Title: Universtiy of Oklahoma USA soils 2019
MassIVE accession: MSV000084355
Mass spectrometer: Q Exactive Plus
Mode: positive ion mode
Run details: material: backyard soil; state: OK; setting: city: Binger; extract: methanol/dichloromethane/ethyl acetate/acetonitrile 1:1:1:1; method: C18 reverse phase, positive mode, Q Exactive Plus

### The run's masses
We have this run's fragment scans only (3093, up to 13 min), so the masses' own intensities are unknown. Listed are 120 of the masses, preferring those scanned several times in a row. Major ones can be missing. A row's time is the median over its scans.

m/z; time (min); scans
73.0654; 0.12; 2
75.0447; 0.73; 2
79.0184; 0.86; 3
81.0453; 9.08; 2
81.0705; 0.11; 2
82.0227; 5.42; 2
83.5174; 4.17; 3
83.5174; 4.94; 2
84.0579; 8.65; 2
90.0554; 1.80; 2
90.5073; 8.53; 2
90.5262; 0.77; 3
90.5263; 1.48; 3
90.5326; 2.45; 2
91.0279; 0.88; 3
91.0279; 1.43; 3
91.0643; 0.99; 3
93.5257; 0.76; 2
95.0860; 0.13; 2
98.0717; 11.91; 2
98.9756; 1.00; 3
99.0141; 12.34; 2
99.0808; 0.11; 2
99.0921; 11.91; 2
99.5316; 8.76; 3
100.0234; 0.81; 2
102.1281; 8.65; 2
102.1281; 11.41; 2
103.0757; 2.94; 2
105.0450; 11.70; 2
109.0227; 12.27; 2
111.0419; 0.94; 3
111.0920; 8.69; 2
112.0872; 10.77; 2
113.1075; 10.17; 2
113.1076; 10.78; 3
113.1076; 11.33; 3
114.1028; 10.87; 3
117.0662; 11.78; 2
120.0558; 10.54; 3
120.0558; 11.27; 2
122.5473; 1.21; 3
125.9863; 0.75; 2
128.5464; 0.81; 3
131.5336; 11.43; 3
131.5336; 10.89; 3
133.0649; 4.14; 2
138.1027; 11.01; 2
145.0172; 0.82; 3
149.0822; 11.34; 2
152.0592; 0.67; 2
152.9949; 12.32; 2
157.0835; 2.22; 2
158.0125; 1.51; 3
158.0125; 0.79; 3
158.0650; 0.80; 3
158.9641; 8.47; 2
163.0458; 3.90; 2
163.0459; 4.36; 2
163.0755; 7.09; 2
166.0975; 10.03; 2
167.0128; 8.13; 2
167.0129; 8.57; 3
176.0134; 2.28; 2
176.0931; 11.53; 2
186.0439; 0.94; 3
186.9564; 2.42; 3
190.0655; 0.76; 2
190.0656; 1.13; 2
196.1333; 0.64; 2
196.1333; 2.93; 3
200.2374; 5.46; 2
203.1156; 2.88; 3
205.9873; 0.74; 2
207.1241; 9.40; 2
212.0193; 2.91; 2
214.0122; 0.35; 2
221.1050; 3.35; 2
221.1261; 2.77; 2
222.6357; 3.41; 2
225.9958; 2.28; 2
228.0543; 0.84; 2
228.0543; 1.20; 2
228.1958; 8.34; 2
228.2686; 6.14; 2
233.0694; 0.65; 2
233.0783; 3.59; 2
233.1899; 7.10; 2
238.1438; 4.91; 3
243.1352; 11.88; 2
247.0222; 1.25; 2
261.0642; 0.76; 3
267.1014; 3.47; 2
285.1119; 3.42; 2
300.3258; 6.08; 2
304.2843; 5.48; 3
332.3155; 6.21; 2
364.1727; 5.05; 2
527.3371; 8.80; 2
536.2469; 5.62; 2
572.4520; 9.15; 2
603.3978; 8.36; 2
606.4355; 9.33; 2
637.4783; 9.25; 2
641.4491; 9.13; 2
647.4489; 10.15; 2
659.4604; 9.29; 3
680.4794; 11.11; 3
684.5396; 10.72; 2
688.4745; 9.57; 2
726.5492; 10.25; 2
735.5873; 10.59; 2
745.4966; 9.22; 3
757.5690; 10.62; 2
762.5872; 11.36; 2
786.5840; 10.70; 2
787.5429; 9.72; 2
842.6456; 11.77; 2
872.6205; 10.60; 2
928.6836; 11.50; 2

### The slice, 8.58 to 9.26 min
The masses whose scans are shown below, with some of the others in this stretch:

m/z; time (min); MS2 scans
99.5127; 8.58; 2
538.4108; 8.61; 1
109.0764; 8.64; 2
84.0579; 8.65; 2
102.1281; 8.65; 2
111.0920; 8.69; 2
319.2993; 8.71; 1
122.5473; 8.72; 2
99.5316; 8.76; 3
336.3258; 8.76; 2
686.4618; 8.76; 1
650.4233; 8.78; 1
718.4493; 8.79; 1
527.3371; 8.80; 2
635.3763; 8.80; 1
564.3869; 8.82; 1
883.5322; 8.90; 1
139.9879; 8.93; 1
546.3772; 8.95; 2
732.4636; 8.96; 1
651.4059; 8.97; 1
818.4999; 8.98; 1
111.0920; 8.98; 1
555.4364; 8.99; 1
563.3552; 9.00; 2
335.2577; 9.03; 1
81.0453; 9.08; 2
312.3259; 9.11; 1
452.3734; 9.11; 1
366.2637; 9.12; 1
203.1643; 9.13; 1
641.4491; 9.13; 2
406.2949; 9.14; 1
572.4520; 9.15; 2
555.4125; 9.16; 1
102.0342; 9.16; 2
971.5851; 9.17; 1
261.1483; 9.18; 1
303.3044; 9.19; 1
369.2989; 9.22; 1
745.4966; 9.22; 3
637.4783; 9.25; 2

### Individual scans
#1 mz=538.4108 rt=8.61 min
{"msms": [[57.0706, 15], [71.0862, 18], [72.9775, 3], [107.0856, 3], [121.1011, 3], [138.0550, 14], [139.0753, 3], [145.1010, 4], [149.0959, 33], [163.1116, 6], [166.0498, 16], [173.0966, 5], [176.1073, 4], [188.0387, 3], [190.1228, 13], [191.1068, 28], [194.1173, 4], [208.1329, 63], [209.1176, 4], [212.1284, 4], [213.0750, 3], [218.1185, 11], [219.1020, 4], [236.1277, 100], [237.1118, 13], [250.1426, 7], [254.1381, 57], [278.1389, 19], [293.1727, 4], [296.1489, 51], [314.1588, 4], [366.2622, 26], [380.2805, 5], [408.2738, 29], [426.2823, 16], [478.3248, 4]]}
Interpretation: C31H56NO6+; most likely C31H55NO6 as [M+H]+. No structure assigned. Confidence 0.90.
Peak formulas, by exact mass:
  57.0706 = C4H9+
  71.0862 = C5H11+
  138.0550 = C7H8NO2+
  145.1010 = C11H13+
  149.0959 = C10H13O+
  163.1116 = C11H15O+
  166.0498 = C8H8NO3+
  173.0966 = C12H13O+
  190.1228 = C12H16NO+
  191.1068 = C12H15O2+
  208.1329 = C12H18NO2+
  209.1176 = C12H17O3+
  218.1185 = C13H16NO2+
  219.1020 = C13H15O3+
  236.1277 = C13H18NO3+
  237.1118 = C13H17O4+
  250.1426 = C14H20NO3+
  254.1381 = C13H20NO4+
  278.1389 = C15H20NO4+
  296.1489 = C15H22NO5+
  366.2622 = C21H36NO4+
  380.2805 = C22H38NO4+
  408.2738 = C23H38NO5+

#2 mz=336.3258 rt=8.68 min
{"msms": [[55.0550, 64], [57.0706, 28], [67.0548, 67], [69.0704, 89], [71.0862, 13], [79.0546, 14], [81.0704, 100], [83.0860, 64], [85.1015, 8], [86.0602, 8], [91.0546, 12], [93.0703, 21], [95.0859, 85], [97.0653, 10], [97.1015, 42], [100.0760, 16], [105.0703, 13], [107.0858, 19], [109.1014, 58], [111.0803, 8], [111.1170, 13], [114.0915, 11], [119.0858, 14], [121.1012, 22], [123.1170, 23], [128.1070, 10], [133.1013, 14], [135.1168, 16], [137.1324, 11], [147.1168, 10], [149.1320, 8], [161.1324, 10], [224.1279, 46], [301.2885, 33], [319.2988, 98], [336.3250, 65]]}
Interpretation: Tentatively the lipid FA 22:2 amide (C22H41NO, [M+H]+). Confidence 0.53.
Peak formulas, by exact mass:
  55.0550 = C4H7+
  57.0706 = C4H9+
  67.0548 = C5H7+
  69.0704 = C5H9+
  71.0862 = C5H11+
  79.0546 = C6H7+
  81.0704 = C6H9+
  83.0860 = C6H11+
  85.1015 = C6H13+
  86.0602 = C4H8NO+
  91.0546 = C7H7+
  93.0703 = C7H9+
  95.0859 = C7H11+
  97.0653 = C6H9O+
  97.1015 = C7H13+
  100.0760 = C5H10NO+
  105.0703 = C8H9+
  107.0858 = C8H11+
  109.1014 = C8H13+
  111.0803 = C7H11O+
  111.1170 = C8H15+
  114.0915 = C6H12NO+
  119.0858 = C9H11+
  121.1012 = C9H13+
  123.1170 = C9H15+
  128.1070 = C7H14NO+
  133.1013 = C10H13+
  135.1168 = C10H15+
  137.1324 = C10H17+
  147.1168 = C11H15+
  149.1320 = C11H17+
  161.1324 = C12H17+
  301.2885 = C22H37+ (H2O + NH3 lost)
  319.2988 = C22H39O+ (NH3 lost)
  336.3250 = precursor

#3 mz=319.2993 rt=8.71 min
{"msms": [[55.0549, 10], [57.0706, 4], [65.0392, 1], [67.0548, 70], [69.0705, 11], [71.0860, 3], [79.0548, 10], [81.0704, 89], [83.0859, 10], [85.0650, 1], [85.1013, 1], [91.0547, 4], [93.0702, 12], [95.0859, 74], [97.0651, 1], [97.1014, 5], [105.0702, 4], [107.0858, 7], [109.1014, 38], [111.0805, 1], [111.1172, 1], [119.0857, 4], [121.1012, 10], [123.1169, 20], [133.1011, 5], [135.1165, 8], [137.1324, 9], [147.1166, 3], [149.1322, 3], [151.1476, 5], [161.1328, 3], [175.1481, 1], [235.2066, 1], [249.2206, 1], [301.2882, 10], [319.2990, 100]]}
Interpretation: Elutes with scan 2, and together they fit one molecule, C22H41NO, as [M+H]+ there and [M+H-NH3]+ here. So this ion is probably C22H39O+.
Peak formulas, by exact mass:
  55.0549 = C4H7+
  57.0706 = C4H9+
  67.0548 = C5H7+
  69.0705 = C5H9+
  79.0548 = C6H7+
  81.0704 = C6H9+
  83.0859 = C6H11+
  91.0547 = C7H7+
  93.0702 = C7H9+
  95.0859 = C7H11+
  97.1014 = C7H13+
  105.0702 = C8H9+
  107.0858 = C8H11+
  109.1014 = C8H13+
  119.0857 = C9H11+
  121.1012 = C9H13+
  123.1169 = C9H15+
  133.1011 = C10H13+
  135.1165 = C10H15+
  137.1324 = C10H17+
  151.1476 = C11H19+
  301.2882 = C22H37+ (H2O lost)
  319.2990 = precursor

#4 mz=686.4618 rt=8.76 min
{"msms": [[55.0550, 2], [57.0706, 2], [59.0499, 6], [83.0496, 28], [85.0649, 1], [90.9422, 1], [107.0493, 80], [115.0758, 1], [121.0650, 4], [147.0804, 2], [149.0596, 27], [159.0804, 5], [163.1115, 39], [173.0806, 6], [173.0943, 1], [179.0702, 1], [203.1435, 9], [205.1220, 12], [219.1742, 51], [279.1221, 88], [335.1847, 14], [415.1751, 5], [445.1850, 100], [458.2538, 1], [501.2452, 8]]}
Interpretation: C40H64NO8+; most likely C40H60O8 as [M+NH4]+. No structure assigned. Confidence 0.95.
Peak formulas, by exact mass:
  59.0499 = C3H7O+
  83.0496 = C5H7O+
  107.0493 = C7H7O+
  149.0596 = C9H9O2+
  159.0804 = C11H11O+
  163.1115 = C11H15O+
  173.0806 = C8H13O4+
  203.1435 = C14H19O+
  205.1220 = C13H17O2+
  219.1742 = C15H23O+
  279.1221 = C15H19O5+
  335.1847 = C19H27O5+
  415.1751 = C23H27O7+
  445.1850 = C24H29O8+
Chance of each structure for C40H60O8 [M+NH4]+:
  CC(C)(C)c1cc(CCC(=O)OCC2(COC(=O)CCc3cc(C(C)(C)C)c(O)c(C(C)(C)C)c3)COCOC2)cc(C(C)(C)C)c1O (in silico), p=0.19
  CC(COC=O)(COC(=O)CCc1cc(C(C)(C)C)c(O)c(C(C)(C)C)c1)COC(=O)CCc1cc(C(C)(C)C)c(O)c(C(C)(C)C)c1, p=0.05
  other, p=0.76

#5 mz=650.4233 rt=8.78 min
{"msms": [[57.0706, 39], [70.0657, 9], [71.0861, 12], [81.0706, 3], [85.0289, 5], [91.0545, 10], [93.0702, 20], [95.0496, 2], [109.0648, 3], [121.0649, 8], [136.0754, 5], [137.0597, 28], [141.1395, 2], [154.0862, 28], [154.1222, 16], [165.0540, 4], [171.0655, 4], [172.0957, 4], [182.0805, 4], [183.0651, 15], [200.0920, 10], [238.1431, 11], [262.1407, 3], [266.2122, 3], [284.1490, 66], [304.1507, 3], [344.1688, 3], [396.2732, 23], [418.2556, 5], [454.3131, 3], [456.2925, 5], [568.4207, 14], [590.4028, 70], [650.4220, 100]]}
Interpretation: C34H61NNaO9+; most likely C34H61NO9 as [M+Na]+. No structure assigned. A better scan would help confirm this. Confidence 0.77.
Peak formulas, by exact mass:
  57.0706 = C4H9+
  70.0657 = C4H8N+
  71.0861 = C5H11+
  81.0706 = C6H9+
  85.0289 = C4H5O2+
  91.0545 = C7H7+
  93.0702 = C7H9+
  121.0649 = C8H9O+
  136.0754 = C8H10NO+
  137.0597 = C8H9O2+
  154.0862 = C8H12NO2+
  154.1222 = C9H16NO+
  165.0540 = C9H9O3+
  171.0655 = C8H11O4+
  172.0957 = C6H15NNaO3+
  182.0805 = C9H12NO3+
  183.0651 = C9H11O4+
  200.0920 = C9H14NO4+
  262.1407 = C13H21NNaO3+
  418.2556 = C22H37NNaO5+
  456.2925 = C22H43NNaO7+
  590.4028 = C32H57NNaO7+ (C2H4O2 lost)
  650.4220 = precursor

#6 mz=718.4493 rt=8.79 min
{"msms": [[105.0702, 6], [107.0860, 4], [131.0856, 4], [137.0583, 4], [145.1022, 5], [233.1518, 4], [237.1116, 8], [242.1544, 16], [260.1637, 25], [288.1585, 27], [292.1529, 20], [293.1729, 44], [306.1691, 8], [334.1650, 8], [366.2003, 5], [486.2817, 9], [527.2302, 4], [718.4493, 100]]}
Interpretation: Small ions: 145.1022 C11H13+, 131.0856 C10H11+, 107.0860 C8H11+, 105.0702 C8H9+.

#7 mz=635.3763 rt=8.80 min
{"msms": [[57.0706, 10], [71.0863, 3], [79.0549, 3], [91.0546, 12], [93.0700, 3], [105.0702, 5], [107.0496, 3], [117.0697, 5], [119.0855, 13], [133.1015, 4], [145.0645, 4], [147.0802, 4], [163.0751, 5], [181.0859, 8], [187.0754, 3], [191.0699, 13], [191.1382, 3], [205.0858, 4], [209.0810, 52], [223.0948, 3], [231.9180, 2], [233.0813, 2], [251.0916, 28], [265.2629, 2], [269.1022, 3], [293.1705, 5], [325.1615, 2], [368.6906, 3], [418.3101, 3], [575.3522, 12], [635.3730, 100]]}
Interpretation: Small ions: 133.1015 C10H13+, 119.0855 C9H11+, 117.0697 C9H9+, 105.0702 C8H9+, 93.0700 C7H9+, 91.0546 C7H7+, 79.0549 C6H7+, 71.0863 C5H11+, 57.0706 C4H9+. Often a marker: 91.0546 (benzyl or tropylium); isomers are possible.

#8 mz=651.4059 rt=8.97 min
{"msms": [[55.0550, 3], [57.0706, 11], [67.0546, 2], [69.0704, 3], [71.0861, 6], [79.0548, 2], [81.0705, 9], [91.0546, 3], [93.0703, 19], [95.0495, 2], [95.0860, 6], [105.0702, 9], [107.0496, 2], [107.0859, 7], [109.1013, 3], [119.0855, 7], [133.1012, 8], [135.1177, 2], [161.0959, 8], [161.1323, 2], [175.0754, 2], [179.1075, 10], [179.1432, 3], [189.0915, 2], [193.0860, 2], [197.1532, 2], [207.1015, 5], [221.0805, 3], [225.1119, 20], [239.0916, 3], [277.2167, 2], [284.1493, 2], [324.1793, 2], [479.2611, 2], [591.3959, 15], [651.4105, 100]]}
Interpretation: Small ions: 161.1323 C12H17+, 135.1177 C10H15+, 133.1012 C10H13+, 119.0855 C9H11+, 109.1013 C8H13+, 107.0859 C8H11+, 105.0702 C8H9+, 95.0860 C7H11+, 93.0703 C7H9+, 91.0546 C7H7+, 81.0705 C6H9+, 79.0548 C6H7+, 71.0861 C5H11+, 69.0704 C5H9+, 67.0546 C5H7+, 57.0706 C4H9+, 55.0550 C4H7+. Often a marker: 91.0546 (benzyl or tropylium); isomers are possible.

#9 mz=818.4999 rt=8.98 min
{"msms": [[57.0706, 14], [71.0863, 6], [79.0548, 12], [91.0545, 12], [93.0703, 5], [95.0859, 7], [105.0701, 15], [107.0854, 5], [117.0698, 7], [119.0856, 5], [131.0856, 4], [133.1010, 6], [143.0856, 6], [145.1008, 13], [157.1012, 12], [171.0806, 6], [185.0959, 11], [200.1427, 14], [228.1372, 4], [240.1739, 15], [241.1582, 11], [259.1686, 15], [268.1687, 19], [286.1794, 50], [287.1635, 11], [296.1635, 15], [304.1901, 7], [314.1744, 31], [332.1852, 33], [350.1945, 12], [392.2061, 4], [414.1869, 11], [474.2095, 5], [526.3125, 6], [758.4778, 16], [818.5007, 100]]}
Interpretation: Precursor loses C2H4O2 to 758.4778. Small ions: 157.1012 C12H13+, 145.1008 C11H13+, 143.0856 C11H11+, 133.1010 C10H13+, 131.0856 C10H11+, 119.0856 C9H11+, 117.0698 C9H9+, 107.0854 C8H11+, 105.0701 C8H9+, 95.0859 C7H11+, 93.0703 C7H9+, 91.0545 C7H7+, 79.0548 C6H7+, 71.0863 C5H11+, 57.0706 C4H9+. Often a marker: 91.0545 (benzyl or tropylium); isomers are possible.

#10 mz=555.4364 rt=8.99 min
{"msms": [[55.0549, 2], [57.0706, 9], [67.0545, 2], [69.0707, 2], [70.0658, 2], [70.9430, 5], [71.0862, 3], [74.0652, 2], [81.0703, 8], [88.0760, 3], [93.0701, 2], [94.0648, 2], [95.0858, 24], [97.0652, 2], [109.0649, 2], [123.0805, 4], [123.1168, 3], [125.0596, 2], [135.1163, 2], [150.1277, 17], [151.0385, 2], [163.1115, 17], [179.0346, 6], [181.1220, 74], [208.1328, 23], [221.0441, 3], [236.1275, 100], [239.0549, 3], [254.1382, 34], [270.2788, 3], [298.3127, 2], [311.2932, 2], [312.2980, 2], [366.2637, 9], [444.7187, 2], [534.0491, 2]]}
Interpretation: Small ions: 150.1277 C10H16N+, 95.0858 C7H11+, 81.0703 C6H9+, 57.0706 C4H9+. Formula candidates: C31H59N2O6+ 0.33.

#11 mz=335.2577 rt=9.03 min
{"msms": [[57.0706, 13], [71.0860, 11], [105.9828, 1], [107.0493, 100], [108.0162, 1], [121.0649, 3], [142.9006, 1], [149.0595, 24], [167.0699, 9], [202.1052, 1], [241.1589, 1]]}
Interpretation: C21H35O3+; most likely C21H34O3 as [M+H]+. No structure assigned. Confidence 0.99.
Peak formulas, by exact mass:
  57.0706 = C4H9+
  71.0860 = C5H11+
  107.0493 = C7H7O+
  149.0595 = C9H9O2+
  167.0699 = C9H11O3+

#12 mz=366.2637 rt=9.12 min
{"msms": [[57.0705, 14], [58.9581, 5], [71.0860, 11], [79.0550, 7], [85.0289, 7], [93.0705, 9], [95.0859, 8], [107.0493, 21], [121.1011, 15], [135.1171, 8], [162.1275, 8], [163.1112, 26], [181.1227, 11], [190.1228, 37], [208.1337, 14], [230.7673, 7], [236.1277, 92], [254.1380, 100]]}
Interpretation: Best ion formula, uncertain: C21H36NO4+. Confidence 0.83.
Peak formulas, by exact mass:
  57.0705 = C4H9+
  71.0860 = C5H11+
  79.0550 = C6H7+
  85.0289 = C4H5O2+
  93.0705 = C7H9+
  95.0859 = C7H11+
  107.0493 = C7H7O+
  121.1011 = C9H13+
  135.1171 = C10H15+
  162.1275 = C11H16N+
  163.1112 = C11H15O+
  181.1227 = C11H17O2+
  190.1228 = C12H16NO+
  208.1337 = C12H18NO2+
  236.1277 = C13H18NO3+
  254.1380 = C13H20NO4+

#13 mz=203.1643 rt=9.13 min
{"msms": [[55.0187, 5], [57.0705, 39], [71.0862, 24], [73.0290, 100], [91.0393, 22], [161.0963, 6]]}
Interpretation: C11H23O3+; most likely C11H22O3 as [M+H]+. No structure assigned. Confidence 0.89.
Peak formulas, by exact mass:
  55.0187 = C3H3O+
  57.0705 = C4H9+
  71.0862 = C5H11+
  73.0290 = C3H5O2+
  91.0393 = C3H7O3+
Chance of each structure for C11H22O3 [M+H]+:
  butyl 3-butoxypropanoate, CCCCOCCC(=O)OCCCC, p=0.07
  2,3-dibutoxypropanal, CCCCOCC(C=O)OCCCC, p=0.04
  1,1-dibutoxypropan-2-one, CCCCOC(OCCCC)C(C)=O, p=0.04
  1,3-dibutoxypropan-2-one, CCCCOCC(=O)COCCCC (in silico), p=0.04
  other, p=0.81

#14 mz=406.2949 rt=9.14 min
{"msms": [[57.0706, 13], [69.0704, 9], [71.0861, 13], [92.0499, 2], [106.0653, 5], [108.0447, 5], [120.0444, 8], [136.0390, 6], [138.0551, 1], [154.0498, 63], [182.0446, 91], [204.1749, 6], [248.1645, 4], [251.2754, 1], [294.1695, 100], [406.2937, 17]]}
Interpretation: C24H40NO4+; most likely C24H39NO4 as [M+H]+. No structure assigned. Confidence 0.91.
Peak formulas, by exact mass:
  57.0706 = C4H9+
  69.0704 = C5H9+
  71.0861 = C5H11+
  106.0653 = C7H8N+
  108.0447 = C6H6NO+
  120.0444 = C7H6NO+
  136.0390 = C7H6NO2+
  154.0498 = C7H8NO3+
  182.0446 = C8H8NO4+
  204.1749 = C14H22N+
  248.1645 = C15H22NO2+
  294.1695 = C16H24NO4+
  406.2937 = precursor
Chance of each structure for C24H39NO4 [M+H]+:
  dioctyl 5-aminobenzene-1,3-dicarboxylate, CCCCCCCCOC(=O)c1cc(N)cc(C(=O)OCCCCCCCC)c1, p=0.08
  bis(2-ethylhexyl) 5-aminobenzene-1,3-dicarboxylate, CCCCC(CC)COC(=O)c1cc(N)cc(C(=O)OCC(CC)CCCC)c1, p=0.05
  other, p=0.87

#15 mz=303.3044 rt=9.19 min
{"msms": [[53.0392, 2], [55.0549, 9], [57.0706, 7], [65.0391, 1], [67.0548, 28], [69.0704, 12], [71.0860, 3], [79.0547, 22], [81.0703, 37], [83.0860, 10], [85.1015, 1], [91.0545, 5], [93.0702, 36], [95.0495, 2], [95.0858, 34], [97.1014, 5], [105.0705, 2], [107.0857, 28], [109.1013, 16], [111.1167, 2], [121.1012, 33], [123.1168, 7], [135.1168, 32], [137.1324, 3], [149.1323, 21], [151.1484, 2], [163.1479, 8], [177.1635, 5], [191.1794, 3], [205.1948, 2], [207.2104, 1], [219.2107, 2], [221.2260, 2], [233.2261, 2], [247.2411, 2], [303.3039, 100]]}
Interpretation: The ion is C22H39+. Confidence 0.98.
Peak formulas, by exact mass:
  53.0392 = C4H5+
  55.0549 = C4H7+
  57.0706 = C4H9+
  67.0548 = C5H7+
  69.0704 = C5H9+
  71.0860 = C5H11+
  79.0547 = C6H7+
  81.0703 = C6H9+
  83.0860 = C6H11+
  91.0545 = C7H7+
  93.0702 = C7H9+
  95.0858 = C7H11+
  97.1014 = C7H13+
  105.0705 = C8H9+
  107.0857 = C8H11+
  109.1013 = C8H13+
  111.1167 = C8H15+
  121.1012 = C9H13+
  123.1168 = C9H15+
  135.1168 = C10H15+
  137.1324 = C10H17+
  149.1323 = C11H17+
  151.1484 = C11H19+
  163.1479 = C12H19+
  177.1635 = C13H21+
  191.1794 = C14H23+
  205.1948 = C15H25+ (C7H14 lost)
  219.2107 = C16H27+ (C6H12 lost)
  221.2260 = C16H29+ (C6H10 lost)
  233.2261 = C17H29+ (C5H10 lost)
  247.2411 = C18H31+ (C4H8 lost)
  303.3039 = precursor
Chance of each structure for C22H40O [M+H-H2O]+:
  2-ethyl-3-[(2Z,5Z)-octadeca-2,5-dienyl]oxirane, CCCCCCCCCCCCC=CCC=CCC1OC1CC, p=0.05
  CCC=CCC=CCC=CC(O)CCCCCCCCCCC (in silico), p=0.03
  2-dodecyl-3-[(2Z,5Z)-octa-2,5-dienyl]oxirane, CCC=CCC=CCC1OC1CCCCCCCCCCCC, p=0.03
  other, p=0.89

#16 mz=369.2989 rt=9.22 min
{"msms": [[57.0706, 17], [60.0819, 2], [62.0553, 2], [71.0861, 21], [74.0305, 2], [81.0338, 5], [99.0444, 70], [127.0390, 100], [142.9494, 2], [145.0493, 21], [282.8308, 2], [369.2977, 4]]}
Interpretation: C22H41O4+; most likely C22H40O4 as [M+H]+. No structure assigned. Confidence 0.94.
Peak formulas, by exact mass:
  57.0706 = C4H9+
  71.0861 = C5H11+
  81.0338 = C5H5O+
  99.0444 = C5H7O2+
  127.0390 = C6H7O3+
  145.0493 = C6H9O4+
  369.2977 = precursor

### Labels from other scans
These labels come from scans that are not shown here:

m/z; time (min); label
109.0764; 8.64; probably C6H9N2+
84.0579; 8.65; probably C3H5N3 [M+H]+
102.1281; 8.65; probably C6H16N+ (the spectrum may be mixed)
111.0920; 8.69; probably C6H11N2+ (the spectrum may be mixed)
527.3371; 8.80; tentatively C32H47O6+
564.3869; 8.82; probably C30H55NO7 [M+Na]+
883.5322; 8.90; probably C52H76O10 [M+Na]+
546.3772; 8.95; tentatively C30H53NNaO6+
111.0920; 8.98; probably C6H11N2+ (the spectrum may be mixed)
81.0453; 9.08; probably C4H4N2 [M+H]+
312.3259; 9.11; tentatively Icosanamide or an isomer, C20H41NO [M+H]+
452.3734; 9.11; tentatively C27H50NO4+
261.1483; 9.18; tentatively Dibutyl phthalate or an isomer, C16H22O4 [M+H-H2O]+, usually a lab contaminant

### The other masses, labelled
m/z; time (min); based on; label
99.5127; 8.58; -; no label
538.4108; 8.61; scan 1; probably C31H55NO6 [M+H]+
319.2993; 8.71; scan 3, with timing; probably [M+H-NH3]+ of the molecule that gives 336.3258 (tentatively FA 22:2 amide), usually a lab contaminant
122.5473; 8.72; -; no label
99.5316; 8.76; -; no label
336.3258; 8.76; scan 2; tentatively FA 22:2 amide, C22H41NO [M+H]+, usually a lab contaminant
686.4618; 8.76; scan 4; probably C40H60O8 [M+NH4]+
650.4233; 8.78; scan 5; probably C34H61NO9 [M+Na]+
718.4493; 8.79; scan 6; no label
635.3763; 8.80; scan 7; no label
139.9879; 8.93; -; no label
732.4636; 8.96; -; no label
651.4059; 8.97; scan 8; no label
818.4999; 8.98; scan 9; no label
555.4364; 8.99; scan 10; no label
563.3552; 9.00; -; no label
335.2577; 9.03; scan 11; probably C21H34O3 [M+H]+
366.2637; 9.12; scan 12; tentatively C21H36NO4+
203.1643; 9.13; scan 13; probably C11H22O3 [M+H]+
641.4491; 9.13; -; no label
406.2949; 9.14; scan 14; probably C24H39NO4 [M+H]+
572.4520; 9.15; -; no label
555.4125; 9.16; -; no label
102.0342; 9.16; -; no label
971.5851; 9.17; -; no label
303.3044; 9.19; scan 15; C22H39+
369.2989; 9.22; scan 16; probably C22H40O4 [M+H]+
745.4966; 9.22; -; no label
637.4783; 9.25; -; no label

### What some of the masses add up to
- At 8.76 min, 2 masses probably come from one molecule, tentatively FA 22:2 amide (C22H41NO), usually a lab contaminant: 336.3258 [M+H]+ and 319.2993 [M+H-NH3]+.